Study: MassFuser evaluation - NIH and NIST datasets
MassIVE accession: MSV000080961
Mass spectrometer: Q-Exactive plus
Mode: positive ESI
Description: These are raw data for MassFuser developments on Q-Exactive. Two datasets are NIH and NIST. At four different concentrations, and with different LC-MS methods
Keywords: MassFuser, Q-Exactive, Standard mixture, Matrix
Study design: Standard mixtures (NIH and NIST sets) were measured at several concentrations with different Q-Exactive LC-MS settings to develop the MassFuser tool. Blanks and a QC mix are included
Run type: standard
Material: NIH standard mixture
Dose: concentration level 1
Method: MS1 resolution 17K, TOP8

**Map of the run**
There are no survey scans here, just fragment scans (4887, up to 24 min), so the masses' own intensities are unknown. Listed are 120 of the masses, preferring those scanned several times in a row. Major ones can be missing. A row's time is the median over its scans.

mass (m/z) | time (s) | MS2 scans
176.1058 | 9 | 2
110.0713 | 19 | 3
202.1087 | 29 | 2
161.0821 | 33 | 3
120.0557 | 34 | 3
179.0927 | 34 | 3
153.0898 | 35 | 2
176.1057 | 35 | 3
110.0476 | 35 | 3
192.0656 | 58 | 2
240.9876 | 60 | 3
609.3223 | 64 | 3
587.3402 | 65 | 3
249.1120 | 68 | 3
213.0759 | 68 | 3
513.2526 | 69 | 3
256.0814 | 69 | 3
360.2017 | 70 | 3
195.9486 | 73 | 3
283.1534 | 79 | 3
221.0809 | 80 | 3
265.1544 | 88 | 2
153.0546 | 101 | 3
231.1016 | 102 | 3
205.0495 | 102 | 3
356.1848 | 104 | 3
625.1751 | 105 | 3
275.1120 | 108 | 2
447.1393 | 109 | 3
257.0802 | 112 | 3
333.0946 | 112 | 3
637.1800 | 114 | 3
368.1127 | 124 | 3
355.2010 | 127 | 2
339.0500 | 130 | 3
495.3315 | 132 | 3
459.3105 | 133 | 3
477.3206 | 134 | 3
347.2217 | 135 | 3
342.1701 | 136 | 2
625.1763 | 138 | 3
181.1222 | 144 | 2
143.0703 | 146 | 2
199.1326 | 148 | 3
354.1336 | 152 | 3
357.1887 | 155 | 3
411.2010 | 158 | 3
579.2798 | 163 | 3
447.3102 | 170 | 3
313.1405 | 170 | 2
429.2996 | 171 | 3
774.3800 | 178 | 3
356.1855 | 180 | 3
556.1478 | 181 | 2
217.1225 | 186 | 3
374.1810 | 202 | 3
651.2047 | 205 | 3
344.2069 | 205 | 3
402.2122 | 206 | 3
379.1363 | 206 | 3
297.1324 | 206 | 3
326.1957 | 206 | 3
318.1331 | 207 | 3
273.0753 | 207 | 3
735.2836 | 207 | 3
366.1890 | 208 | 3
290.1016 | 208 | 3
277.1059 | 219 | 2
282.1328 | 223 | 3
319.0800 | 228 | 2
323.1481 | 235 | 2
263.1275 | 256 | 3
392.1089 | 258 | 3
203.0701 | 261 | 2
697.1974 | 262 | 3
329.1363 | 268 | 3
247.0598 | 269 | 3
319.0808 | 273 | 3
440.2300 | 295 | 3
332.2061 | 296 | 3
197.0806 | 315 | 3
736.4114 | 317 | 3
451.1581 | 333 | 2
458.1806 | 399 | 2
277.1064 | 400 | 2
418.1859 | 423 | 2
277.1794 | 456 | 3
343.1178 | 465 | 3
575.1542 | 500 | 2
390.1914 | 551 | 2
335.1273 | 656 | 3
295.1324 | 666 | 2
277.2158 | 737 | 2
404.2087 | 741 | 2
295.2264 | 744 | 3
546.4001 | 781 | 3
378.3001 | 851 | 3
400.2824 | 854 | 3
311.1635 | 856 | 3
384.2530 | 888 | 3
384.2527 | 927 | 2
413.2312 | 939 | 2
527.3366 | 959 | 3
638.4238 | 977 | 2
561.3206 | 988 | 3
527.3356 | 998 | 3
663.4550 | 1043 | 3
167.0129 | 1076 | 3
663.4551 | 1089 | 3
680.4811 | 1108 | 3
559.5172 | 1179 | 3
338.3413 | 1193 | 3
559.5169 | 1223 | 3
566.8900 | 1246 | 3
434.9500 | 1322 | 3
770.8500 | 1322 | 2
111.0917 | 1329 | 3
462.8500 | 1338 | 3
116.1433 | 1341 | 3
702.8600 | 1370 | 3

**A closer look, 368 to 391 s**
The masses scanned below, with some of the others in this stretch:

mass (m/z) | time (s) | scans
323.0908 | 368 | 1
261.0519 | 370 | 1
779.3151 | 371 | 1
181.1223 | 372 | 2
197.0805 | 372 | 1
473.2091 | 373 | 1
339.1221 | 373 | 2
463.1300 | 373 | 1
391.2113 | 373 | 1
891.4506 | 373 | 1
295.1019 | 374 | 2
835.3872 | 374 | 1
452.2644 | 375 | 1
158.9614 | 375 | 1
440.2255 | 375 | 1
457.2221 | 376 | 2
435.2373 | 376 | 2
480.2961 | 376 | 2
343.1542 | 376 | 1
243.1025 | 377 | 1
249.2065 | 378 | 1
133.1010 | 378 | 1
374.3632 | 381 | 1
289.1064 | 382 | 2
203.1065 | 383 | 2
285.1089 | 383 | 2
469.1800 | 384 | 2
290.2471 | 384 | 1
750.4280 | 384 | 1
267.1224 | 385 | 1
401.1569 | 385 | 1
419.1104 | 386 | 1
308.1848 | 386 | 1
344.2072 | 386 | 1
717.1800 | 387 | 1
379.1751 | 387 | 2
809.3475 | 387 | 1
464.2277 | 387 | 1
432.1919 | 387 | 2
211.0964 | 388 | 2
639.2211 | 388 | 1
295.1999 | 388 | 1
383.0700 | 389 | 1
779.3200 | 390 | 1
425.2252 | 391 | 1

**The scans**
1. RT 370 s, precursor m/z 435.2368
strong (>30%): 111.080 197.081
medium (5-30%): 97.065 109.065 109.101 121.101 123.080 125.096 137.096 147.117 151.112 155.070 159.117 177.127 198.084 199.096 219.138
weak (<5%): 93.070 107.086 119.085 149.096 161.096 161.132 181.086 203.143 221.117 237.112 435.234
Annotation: Likely Penicyrone B, COc1c(C)c(C(C)(O)C=C(C)C(O)C(C)=CC2(C)OC(C)C3(C)OC23)oc(=O)c1C or a close isomer (C24H34O7, [M+H]+). Estimated probability 0.73.
Assigned peaks: 93.070 C7H9+; 97.065 C6H9O+; 107.086 C8H11+; 109.065 C7H9O+; 109.101 C8H13+; 111.080 C7H11O+; 119.085 C9H11+; 121.101 C9H13+; 123.080 C8H11O+; 125.096 C8H13O+; 137.096 C9H13O+; 147.117 C11H15+; 149.096 C10H13O+; 151.112 C10H15O+; 155.070 C8H11O3+; 159.117 C12H15+; 161.132 C12H17+; 177.127 C12H17O+; 197.081 C10H13O4+; 199.096 C10H15O4+; 219.138 C14H19O2+; 237.112 C13H17O4+; 435.234 precursor
Ranked candidates for C24H34O7 [M+H]+: Penicyrone B, COc1c(C)c(C(C)(O)C=C(C)C(O)C(C)=CC2(C)OC(C)C3(C)OC23)oc(=O)c1C 0.07; Verrucosidinol, COc1c(C)c(C(C)(O)C(O)C(C)=CC(C)=CC2(C)OC(C)C3(C)OC23)oc(=O)c1C 0.06; other 0.87

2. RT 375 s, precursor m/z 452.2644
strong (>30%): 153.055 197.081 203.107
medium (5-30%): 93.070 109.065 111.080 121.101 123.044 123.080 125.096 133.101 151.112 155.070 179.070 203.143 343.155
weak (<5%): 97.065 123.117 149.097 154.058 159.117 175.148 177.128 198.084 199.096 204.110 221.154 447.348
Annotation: Comes out with scan 1, and the two masses fit one molecule, C24H34O7, as [M+H]+ there and [M+NH4]+ here. Without that clue: Tentatively Verrucosidinol, COc1c(C)c(C(C)(O)C(O)C(C)=CC(C)=CC2(C)OC(C)C3(C)OC23)oc(=O)c1C or a related isomer (C24H34O7, [M+NH4]+). Estimated probability 0.66.
Assigned peaks: 93.070 C7H9+; 97.065 C6H9O+; 109.065 C7H9O+; 111.080 C7H11O+; 121.101 C9H13+; 123.044 C7H7O2+; 123.080 C8H11O+; 125.096 C8H13O+; 133.101 C10H13+; 151.112 C10H15O+; 153.055 C8H9O3+; 155.070 C8H11O3+; 175.148 C13H19+; 179.070 C10H11O3+; 197.081 C10H13O4+; 203.107 C13H15O2+; 203.143 C14H19O+
Ranked candidates for C24H34O7 [M+NH4]+: Verrucosidinol, COc1c(C)c(C(C)(O)C(O)C(C)=CC(C)=CC2(C)OC(C)C3(C)OC23)oc(=O)c1C 0.27; Penicyrone B, COc1c(C)c(C(C)(O)C=C(C)C(O)C(C)=CC2(C)OC(C)C3(C)OC23)oc(=O)c1C 0.19; Methyl norpenicyrone, COc1cc(=O)oc(C(C)(O)C=C(C)C(OC)C(C)=CC2(C)OC(C)C3(C)OC23)c1C 0.04; other 0.50

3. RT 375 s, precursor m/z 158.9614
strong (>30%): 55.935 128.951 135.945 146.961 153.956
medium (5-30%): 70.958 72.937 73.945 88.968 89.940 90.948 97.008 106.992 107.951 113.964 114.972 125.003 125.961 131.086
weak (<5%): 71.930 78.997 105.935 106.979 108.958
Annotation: Reads as salt cluster ion. Estimated probability 0.80.

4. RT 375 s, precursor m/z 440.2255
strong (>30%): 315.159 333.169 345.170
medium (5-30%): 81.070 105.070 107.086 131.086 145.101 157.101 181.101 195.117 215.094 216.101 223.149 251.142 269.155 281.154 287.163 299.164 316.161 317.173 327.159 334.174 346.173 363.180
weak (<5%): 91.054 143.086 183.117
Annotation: Best ion formula, uncertain: C22H34NO8+. Estimated probability 0.59.
Assigned peaks: 81.070 C6H9+; 105.070 C8H9+; 107.086 C8H11+; 131.086 C10H11+; 145.101 C11H13+; 157.101 C12H13+; 181.101 C14H13+; 195.117 C15H15+; 216.101 C13H14NO2+; 223.149 C17H19+; 281.154 C19H21O2+; 287.163 C18H23O3+; 299.164 C19H23O3+; 315.159 C19H23O4+; 317.173 C19H25O4+; 327.159 C20H23O4+; 333.169 C19H25O5+; 345.170 C20H25O5+; 363.180 C20H27O6+ (C2H7NO2 lost)

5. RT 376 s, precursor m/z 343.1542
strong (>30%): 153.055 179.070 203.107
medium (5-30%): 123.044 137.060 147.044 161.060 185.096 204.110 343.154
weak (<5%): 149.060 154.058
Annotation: Composition C20H23O5+; not identified further. Estimated probability 1.00.
Assigned peaks: 123.044 C7H7O2+; 137.060 C8H9O2+; 147.044 C9H7O2+; 153.055 C8H9O3+; 161.060 C10H9O2+; 179.070 C10H11O3+; 185.096 C13H13O+; 203.107 C13H15O2+; 343.154 precursor

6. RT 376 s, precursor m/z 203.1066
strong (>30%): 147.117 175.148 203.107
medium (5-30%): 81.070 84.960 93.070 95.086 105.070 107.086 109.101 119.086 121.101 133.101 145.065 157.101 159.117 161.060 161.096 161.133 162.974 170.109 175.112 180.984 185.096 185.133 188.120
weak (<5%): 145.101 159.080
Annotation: Composition C13H15O2+; not identified further. Possibly formed in the source. Estimated probability 0.97.
Assigned peaks: 81.070 C6H9+; 93.070 C7H9+; 95.086 C7H11+; 105.070 C8H9+ (C5H6O2 lost); 107.086 C8H11+ (C5H4O2 lost); 119.086 C9H11+ (C4H4O2 lost); 121.101 C9H13+ (C4H2O2 lost); 133.101 C10H13+ (C3H2O2 lost); 145.065 C10H9O+ (C3H6O lost); 145.101 C11H13+ (C2H2O2 lost); 147.117 C11H15+ (C2O2 lost); 157.101 C12H13+ (CH2O2 lost); 159.080 C11H11O+ (C2H4O lost); 159.117 C12H15+ (CO2 lost); 161.060 C10H9O2+ (C3H6 lost); 161.096 C11H13O+ (C2H2O lost); 175.112 C12H15O+ (CO lost); 185.096 C13H13O+ (H2O lost); 203.107 precursor

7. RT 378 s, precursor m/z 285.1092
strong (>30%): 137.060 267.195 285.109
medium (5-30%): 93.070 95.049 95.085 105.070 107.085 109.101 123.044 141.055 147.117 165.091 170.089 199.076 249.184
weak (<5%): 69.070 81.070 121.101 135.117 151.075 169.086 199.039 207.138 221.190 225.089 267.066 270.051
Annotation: Best ion formula, uncertain: C15H18NaO4+. Estimated probability 0.54.
Assigned peaks: 69.070 C5H9+; 81.070 C6H9+; 93.070 C7H9+; 95.049 C6H7O+; 95.085 C7H11+; 105.070 C8H9+; 107.085 C8H11+; 109.101 C8H13+; 121.101 C9H13+; 123.044 C7H7O2+; 135.117 C10H15+; 137.060 C8H9O2+; 141.055 C7H9O3+; 147.117 C11H15+; 151.075 C9H11O2+; 165.091 C10H13O2+; 169.086 C9H13O3+; 199.076 C13H11O2+; 225.089 C13H14NaO2+ (C2H4O2 lost); 285.109 precursor

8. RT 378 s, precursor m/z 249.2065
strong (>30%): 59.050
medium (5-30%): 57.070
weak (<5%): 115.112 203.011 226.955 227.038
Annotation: Likely formula C13H28O4 ([M+H]+, ion C13H29O4+). Estimated probability 0.98.
Assigned peaks: 57.070 C4H9+; 59.050 C3H7O+; 115.112 C7H15O+
Ranked candidates for C13H28O4 [M+H]+: Tri(propylene glycol) butyl ether, CCCCOCC(C)OCC(C)OCC(C)O 0.11; 2-[2-(2-butoxypropoxy)propoxy]propan-1-ol, CCCCOC(C)COC(C)COC(C)CO 0.04; 3-[3-(3-butoxypropoxy)propoxy]propan-1-ol, CCCCOCCCOCCCOCCCO 0.03; other 0.82

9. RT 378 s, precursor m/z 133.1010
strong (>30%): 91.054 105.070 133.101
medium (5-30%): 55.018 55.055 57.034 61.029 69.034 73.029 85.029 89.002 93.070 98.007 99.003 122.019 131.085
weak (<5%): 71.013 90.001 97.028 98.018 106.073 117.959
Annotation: Composition C10H13+; not identified further. A better scan would help confirm this.

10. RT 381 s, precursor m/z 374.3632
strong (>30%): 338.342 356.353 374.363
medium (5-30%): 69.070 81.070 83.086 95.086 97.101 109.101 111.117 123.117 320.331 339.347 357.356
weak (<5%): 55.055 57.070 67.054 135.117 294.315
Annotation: Composition C22H48NO3+; not identified further. Estimated probability 1.00.
Assigned peaks: 55.055 C4H7+; 67.054 C5H7+; 69.070 C5H9+; 81.070 C6H9+; 83.086 C6H11+; 95.086 C7H11+; 97.101 C7H13+; 109.101 C8H13+; 111.117 C8H15+; 123.117 C9H15+; 294.315 C20H40N+; 320.331 C22H42N+ (3 H2O lost); 338.342 C22H44NO+ (2 H2O lost); 356.353 C22H46NO2+ (H2O lost); 374.363 precursor

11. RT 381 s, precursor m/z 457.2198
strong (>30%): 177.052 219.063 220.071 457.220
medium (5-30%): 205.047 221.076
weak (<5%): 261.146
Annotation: Likely formula C24H34O7 ([M+Na]+, ion C24H34NaO7+). Estimated probability 0.99.
Assigned peaks: 177.052 C8H10NaO3+; 205.047 C9H10NaO4+; 219.063 C10H12NaO4+; 220.071 C10H13NaO4+•; 261.146 C14H22NaO3+; 457.220 precursor
Ranked candidates for C24H34O7 [M+Na]+: Penicyrone B, COc1c(C)c(C(C)(O)C=C(C)C(O)C(C)=CC2(C)OC(C)C3(C)OC23)oc(=O)c1C 0.23; Verrucosidinol, COc1c(C)c(C(C)(O)C(O)C(C)=CC(C)=CC2(C)OC(C)C3(C)OC23)oc(=O)c1C 0.12; Methyl norpenicyrone, COc1cc(=O)oc(C(C)(O)C=C(C)C(OC)C(C)=CC2(C)OC(C)C3(C)OC23)c1C 0.05; other 0.60

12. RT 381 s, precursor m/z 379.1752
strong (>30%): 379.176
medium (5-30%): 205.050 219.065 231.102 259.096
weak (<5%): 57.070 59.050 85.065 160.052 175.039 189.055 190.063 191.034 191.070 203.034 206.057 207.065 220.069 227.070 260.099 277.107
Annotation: Putatively [2,3-dihydroxy-1-(7-methoxy-2-oxochromen-6-yl)-3-methylbutyl] 3-methylbutanoate [IIN-based: Match] (C20H26O7, [M+H]+): COc1cc2oc(=O)ccc2cc1C(OC(=O)CC(C)C)C(O)C(C)(C)O.
Assigned peaks: 57.070 C4H9+ (*CC(C)C); 59.050 C3H7O+; 85.065 C5H9O+ (*C(=O)CC(C)C); 175.039 C10H7O3+ (*c1cc2ccc(=O)oc2cc1OC); 189.055 C11H9O3+; 191.034 C10H7O4+; 191.070 C11H11O3+; 203.034 C11H7O4+; 205.050 C11H9O4+; 206.057 C11H10O4+•; 207.065 C11H11O4+; 219.065 C12H11O4+; 231.102 C14H15O3+; 259.096 C15H15O4+; 277.107 C15H17O5+ (*C(c1cc2ccc(=O)oc2cc1OC)C(O)C(C)(C)O); 379.176 precursor

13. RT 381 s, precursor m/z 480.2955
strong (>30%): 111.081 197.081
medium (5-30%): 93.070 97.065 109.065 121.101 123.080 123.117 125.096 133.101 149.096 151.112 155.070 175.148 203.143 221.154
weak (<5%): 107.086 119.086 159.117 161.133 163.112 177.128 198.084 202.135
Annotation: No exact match. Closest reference: Verrucosidinol, COc1c(C)c(C(C)(O)C(O)C(C)=CC(C)=CC2(C)OC(C)C3(C)OC23)oc(=O)c1C ([M+NH4]+ 452.2643), shifted by +28.0313 (+C2H4). Formula C26H38O7, [M+NH4]+. The link is tentative.
Assigned peaks: 93.070 C7H9+; 97.065 C6H9O+; 107.086 C8H11+; 109.065 C7H9O+; 111.081 C7H11O+; 119.086 C9H11+; 121.101 C9H13+; 123.080 C8H11O+; 123.117 C9H15+; 125.096 C8H13O+; 133.101 C10H13+; 149.096 C10H13O+; 151.112 C10H15O+; 155.070 C8H11O3+; 159.117 C12H15+; 161.133 C12H17+; 163.112 C11H15O+; 175.148 C13H19+; 177.128 C12H17O+; 197.081 C10H13O4+; 203.143 C14H19O+; 221.154 C14H21O2+

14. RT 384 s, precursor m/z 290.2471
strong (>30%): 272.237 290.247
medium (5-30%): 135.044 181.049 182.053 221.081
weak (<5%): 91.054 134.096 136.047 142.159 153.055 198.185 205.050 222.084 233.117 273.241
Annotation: Likely formula C19H31NO ([M+H]+, ion C19H32NO+). Estimated probability 0.90.
Assigned peaks: 142.159 C9H20N+; 198.185 C12H24NO+ (C7H8 lost); 272.237 C19H30N+ (H2O lost); 290.247 precursor
Ranked candidates for C19H31NO [M+H]+: Preubetain B, CCCCCCCC1CC(O)C(Cc2ccccc2)N1C 0.50; other 0.50

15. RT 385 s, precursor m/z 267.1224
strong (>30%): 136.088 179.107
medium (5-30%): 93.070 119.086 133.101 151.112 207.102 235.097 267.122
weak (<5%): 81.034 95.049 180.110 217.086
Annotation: Composition C14H19O5+; not identified further. Estimated probability 0.98.
Assigned peaks: 93.070 C7H9+; 95.049 C6H7O+; 119.086 C9H11+; 133.101 C10H13+; 136.088 C9H12O+•; 151.112 C10H15O+; 179.107 C11H15O2+ (C3H4O3 lost); 207.102 C12H15O3+ (C2H4O2 lost); 235.097 C13H15O4+ (CH4O lost); 267.122 precursor

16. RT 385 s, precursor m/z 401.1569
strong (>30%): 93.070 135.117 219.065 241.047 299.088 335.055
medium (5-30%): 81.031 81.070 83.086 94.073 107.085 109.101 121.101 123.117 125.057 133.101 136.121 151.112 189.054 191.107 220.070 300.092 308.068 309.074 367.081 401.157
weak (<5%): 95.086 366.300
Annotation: Appears at about the same time as scan 12, and the two masses fit one molecule, C20H26O7, as [M+H]+ there and [M+Na]+ here. Going by this scan only: Tentatively COc1cc2oc(=O)ccc2cc1C(OC(=O)CC(C)C)C(O)C(C)(C)O (C20H26O7, [M+Na]+). Estimated probability 0.51. Likely class: Coumarins and derivatives.
Assigned peaks: 81.031 C3H6NaO+; 81.070 C6H9+; 83.086 C6H11+; 93.070 C7H9+; 95.086 C7H11+; 107.085 C8H11+; 109.101 C8H13+; 121.101 C9H13+; 123.117 C9H15+; 125.057 C5H10NaO2+; 133.101 C10H13+; 135.117 C10H15+; 151.112 C10H15O+; 189.054 C11H9O3+; 191.107 C12H15O2+; 219.065 C12H11O4+; 241.047 C12H10NaO4+; 299.088 C15H16NaO5+; 401.157 precursor
Ranked candidates for C20H26O7 [M+Na]+: COc1cc2oc(=O)ccc2cc1C(OC(=O)CC(C)C)C(O)C(C)(C)O 0.51; COc1cc2oc(=O)ccc2cc1C(O)C(OC(=O)CC(C)C)C(C)(C)O 0.05; other 0.44

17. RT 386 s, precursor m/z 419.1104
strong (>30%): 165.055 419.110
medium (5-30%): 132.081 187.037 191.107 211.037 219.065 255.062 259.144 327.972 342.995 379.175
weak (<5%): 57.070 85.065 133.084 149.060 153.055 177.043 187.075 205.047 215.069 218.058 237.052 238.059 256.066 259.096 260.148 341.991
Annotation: Tentatively CC=CC1=CC2=CC(=O)C(C)(OC(=O)c3c(C)cc(O)cc3OC)C(=O)C2=CO1 or a related isomer (C22H20O7, [M+Na]+). Estimated probability 0.57.
Assigned peaks: 57.070 C4H9+; 85.065 C5H9O+; 149.060 C9H9O2+; 153.055 C8H9O3+; 165.055 C9H9O3+; 187.037 C9H8NaO3+; 187.075 C12H11O2+; 191.107 C12H15O2+; 205.047 C9H10NaO4+; 211.037 C11H8NaO3+; 215.069 C13H11O3+; 219.065 C12H11O4+; 237.052 C13H10NaO3+; 255.062 C13H12NaO4+; 259.096 C15H15O4+; 419.110 precursor
Ranked candidates for C22H20O7 [M+Na]+: CC=CC1=CC2=CC(=O)C(C)(OC(=O)c3c(C)cc(O)cc3OC)C(=O)C2=CO1 0.32; other 0.68

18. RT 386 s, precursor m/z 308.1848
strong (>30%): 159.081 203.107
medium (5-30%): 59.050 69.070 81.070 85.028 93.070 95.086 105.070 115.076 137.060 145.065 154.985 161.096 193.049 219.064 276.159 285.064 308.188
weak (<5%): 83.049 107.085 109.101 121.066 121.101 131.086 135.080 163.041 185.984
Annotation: Mass differences fit CH4O to 276.159. Ranked ion formulas (unconfirmed): C17H26NO4+ 0.56. If C17H26NO4+: peaks explained: 276.159 C16H22NO3+, 203.107 C13H15O2+, 193.049 C10H9O4+, 161.096 C11H13O+, 159.081 C11H11O+, 145.065 C10H9O+, 137.060 C8H9O2+, 135.080 C9H11O+, 131.086 C10H11+, 121.101 C9H13+, 121.066 C8H9O+, 115.076 C6H11O2+, 107.085 C8H11+, 105.070 C8H9+, 95.086 C7H11+, 93.070 C7H9+, 85.028 C4H5O2+, 83.049 C5H7O+, 81.070 C6H9+, 69.070 C5H9+, 59.050 C3H7O+. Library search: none.

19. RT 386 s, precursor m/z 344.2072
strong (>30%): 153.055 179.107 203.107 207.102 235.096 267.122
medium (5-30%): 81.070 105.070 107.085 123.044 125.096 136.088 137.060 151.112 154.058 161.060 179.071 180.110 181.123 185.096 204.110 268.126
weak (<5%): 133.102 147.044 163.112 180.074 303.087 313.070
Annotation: Low-mass fragments fit 151.112 C10H15O+, 125.096 C8H13O+, 107.085 C8H11+, 105.070 C8H9+, 81.070 C6H9+. Ranked ion formulas (unconfirmed): C17H30NO6+ 0.16. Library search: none.

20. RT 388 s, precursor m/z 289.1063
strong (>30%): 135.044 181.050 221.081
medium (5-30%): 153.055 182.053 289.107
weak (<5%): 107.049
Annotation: Composition C16H17O5+; not identified further. Estimated probability 0.99.
Assigned peaks: 135.044 C8H7O2+; 153.055 C8H9O3+; 181.050 C9H9O4+; 221.081 C12H13O4+ (C4H4O lost); 289.107 precursor
Ranked candidates for C16H16O5 [M+H]+: COc1cc2c(cc1OC)C(=O)CC(C)(c1ccco1)O2 (in silico) 0.14; other 0.86

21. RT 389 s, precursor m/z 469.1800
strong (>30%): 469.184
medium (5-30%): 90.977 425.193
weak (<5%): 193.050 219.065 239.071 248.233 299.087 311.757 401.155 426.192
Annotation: Likely formula C24H30O8 ([M+Na]+, ion C24H30NaO8+).

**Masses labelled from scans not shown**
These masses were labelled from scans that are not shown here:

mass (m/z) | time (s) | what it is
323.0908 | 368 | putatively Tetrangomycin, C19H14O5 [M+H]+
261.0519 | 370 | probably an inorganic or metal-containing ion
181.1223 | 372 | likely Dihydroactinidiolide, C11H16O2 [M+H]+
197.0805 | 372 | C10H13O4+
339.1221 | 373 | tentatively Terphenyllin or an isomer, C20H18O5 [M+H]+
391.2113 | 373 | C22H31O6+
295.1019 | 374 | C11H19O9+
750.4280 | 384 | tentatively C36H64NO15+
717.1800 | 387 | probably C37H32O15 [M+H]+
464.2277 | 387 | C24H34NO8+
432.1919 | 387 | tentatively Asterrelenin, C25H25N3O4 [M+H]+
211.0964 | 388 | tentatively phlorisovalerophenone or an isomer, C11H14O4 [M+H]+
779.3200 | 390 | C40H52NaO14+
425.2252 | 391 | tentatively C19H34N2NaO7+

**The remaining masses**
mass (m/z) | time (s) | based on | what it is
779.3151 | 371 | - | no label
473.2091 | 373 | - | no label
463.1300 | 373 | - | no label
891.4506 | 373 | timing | probably [2M+Na]+ of the molecule that gives 435.2373 (likely Penicyrone B or an isomer)
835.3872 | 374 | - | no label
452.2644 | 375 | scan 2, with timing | tentatively Verrucosidinol or an isomer, C24H34O7 [M+NH4]+, though it may just be [M+NH4]+ of the molecule that gives 435.2373 (likely Penicyrone B or an isomer)
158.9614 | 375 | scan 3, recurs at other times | probably a salt cluster ion (perhaps background, or a peak's tail)
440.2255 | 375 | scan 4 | tentatively C22H34NO8+
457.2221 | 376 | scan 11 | probably C24H34O7 [M+Na]+
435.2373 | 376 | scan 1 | likely Penicyrone B or an isomer, C24H34O7 [M+H]+
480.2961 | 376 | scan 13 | probably C26H38O7 [M+NH4]+
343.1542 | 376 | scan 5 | C20H23O5+
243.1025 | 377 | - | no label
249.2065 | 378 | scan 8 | probably C13H28O4 [M+H]+
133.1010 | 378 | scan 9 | probably C10H13+
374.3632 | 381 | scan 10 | C22H48NO3+
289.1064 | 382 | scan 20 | C16H17O5+
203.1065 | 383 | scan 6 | C13H15O2+
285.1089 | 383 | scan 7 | tentatively C15H18NaO4+
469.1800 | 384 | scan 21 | probably C24H30O8 [M+Na]+
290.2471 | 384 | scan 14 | probably C19H31NO [M+H]+
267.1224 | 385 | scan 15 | C14H19O5+
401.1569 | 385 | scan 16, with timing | tentatively COc1cc2oc(=O)ccc2cc1C(OC(=O)CC(C)C)C(O)C(C)(C)O, C20H26O7 [M+Na]+, though it may just be [M+Na]+ of the molecule that gives 379.1751 (C20H26O7)
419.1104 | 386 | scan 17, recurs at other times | tentatively CC=CC1=CC2=CC(=O)C(C)(OC(=O)c3c(C)cc(O)cc3OC)C(=O)C2=CO1 or an isomer, C22H20O7 [M+Na]+ (perhaps background, or a peak's tail)
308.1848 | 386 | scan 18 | no label
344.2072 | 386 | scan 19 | no label
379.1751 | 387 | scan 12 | putatively [2,3-dihydroxy-1-(7-methoxy-2-oxochromen-6-yl)-3-methylbutyl] 3-methylbutanoate [IIN-based: Match], C20H26O7 [M+H]+
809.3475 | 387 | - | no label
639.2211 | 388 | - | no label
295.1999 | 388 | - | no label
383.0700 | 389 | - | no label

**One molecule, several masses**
- At 376 s, 2 masses probably come from one molecule, likely Penicyrone B or an isomer (C24H34O7): 435.2373 [M+H]+ and 891.4506 [2M+Na]+.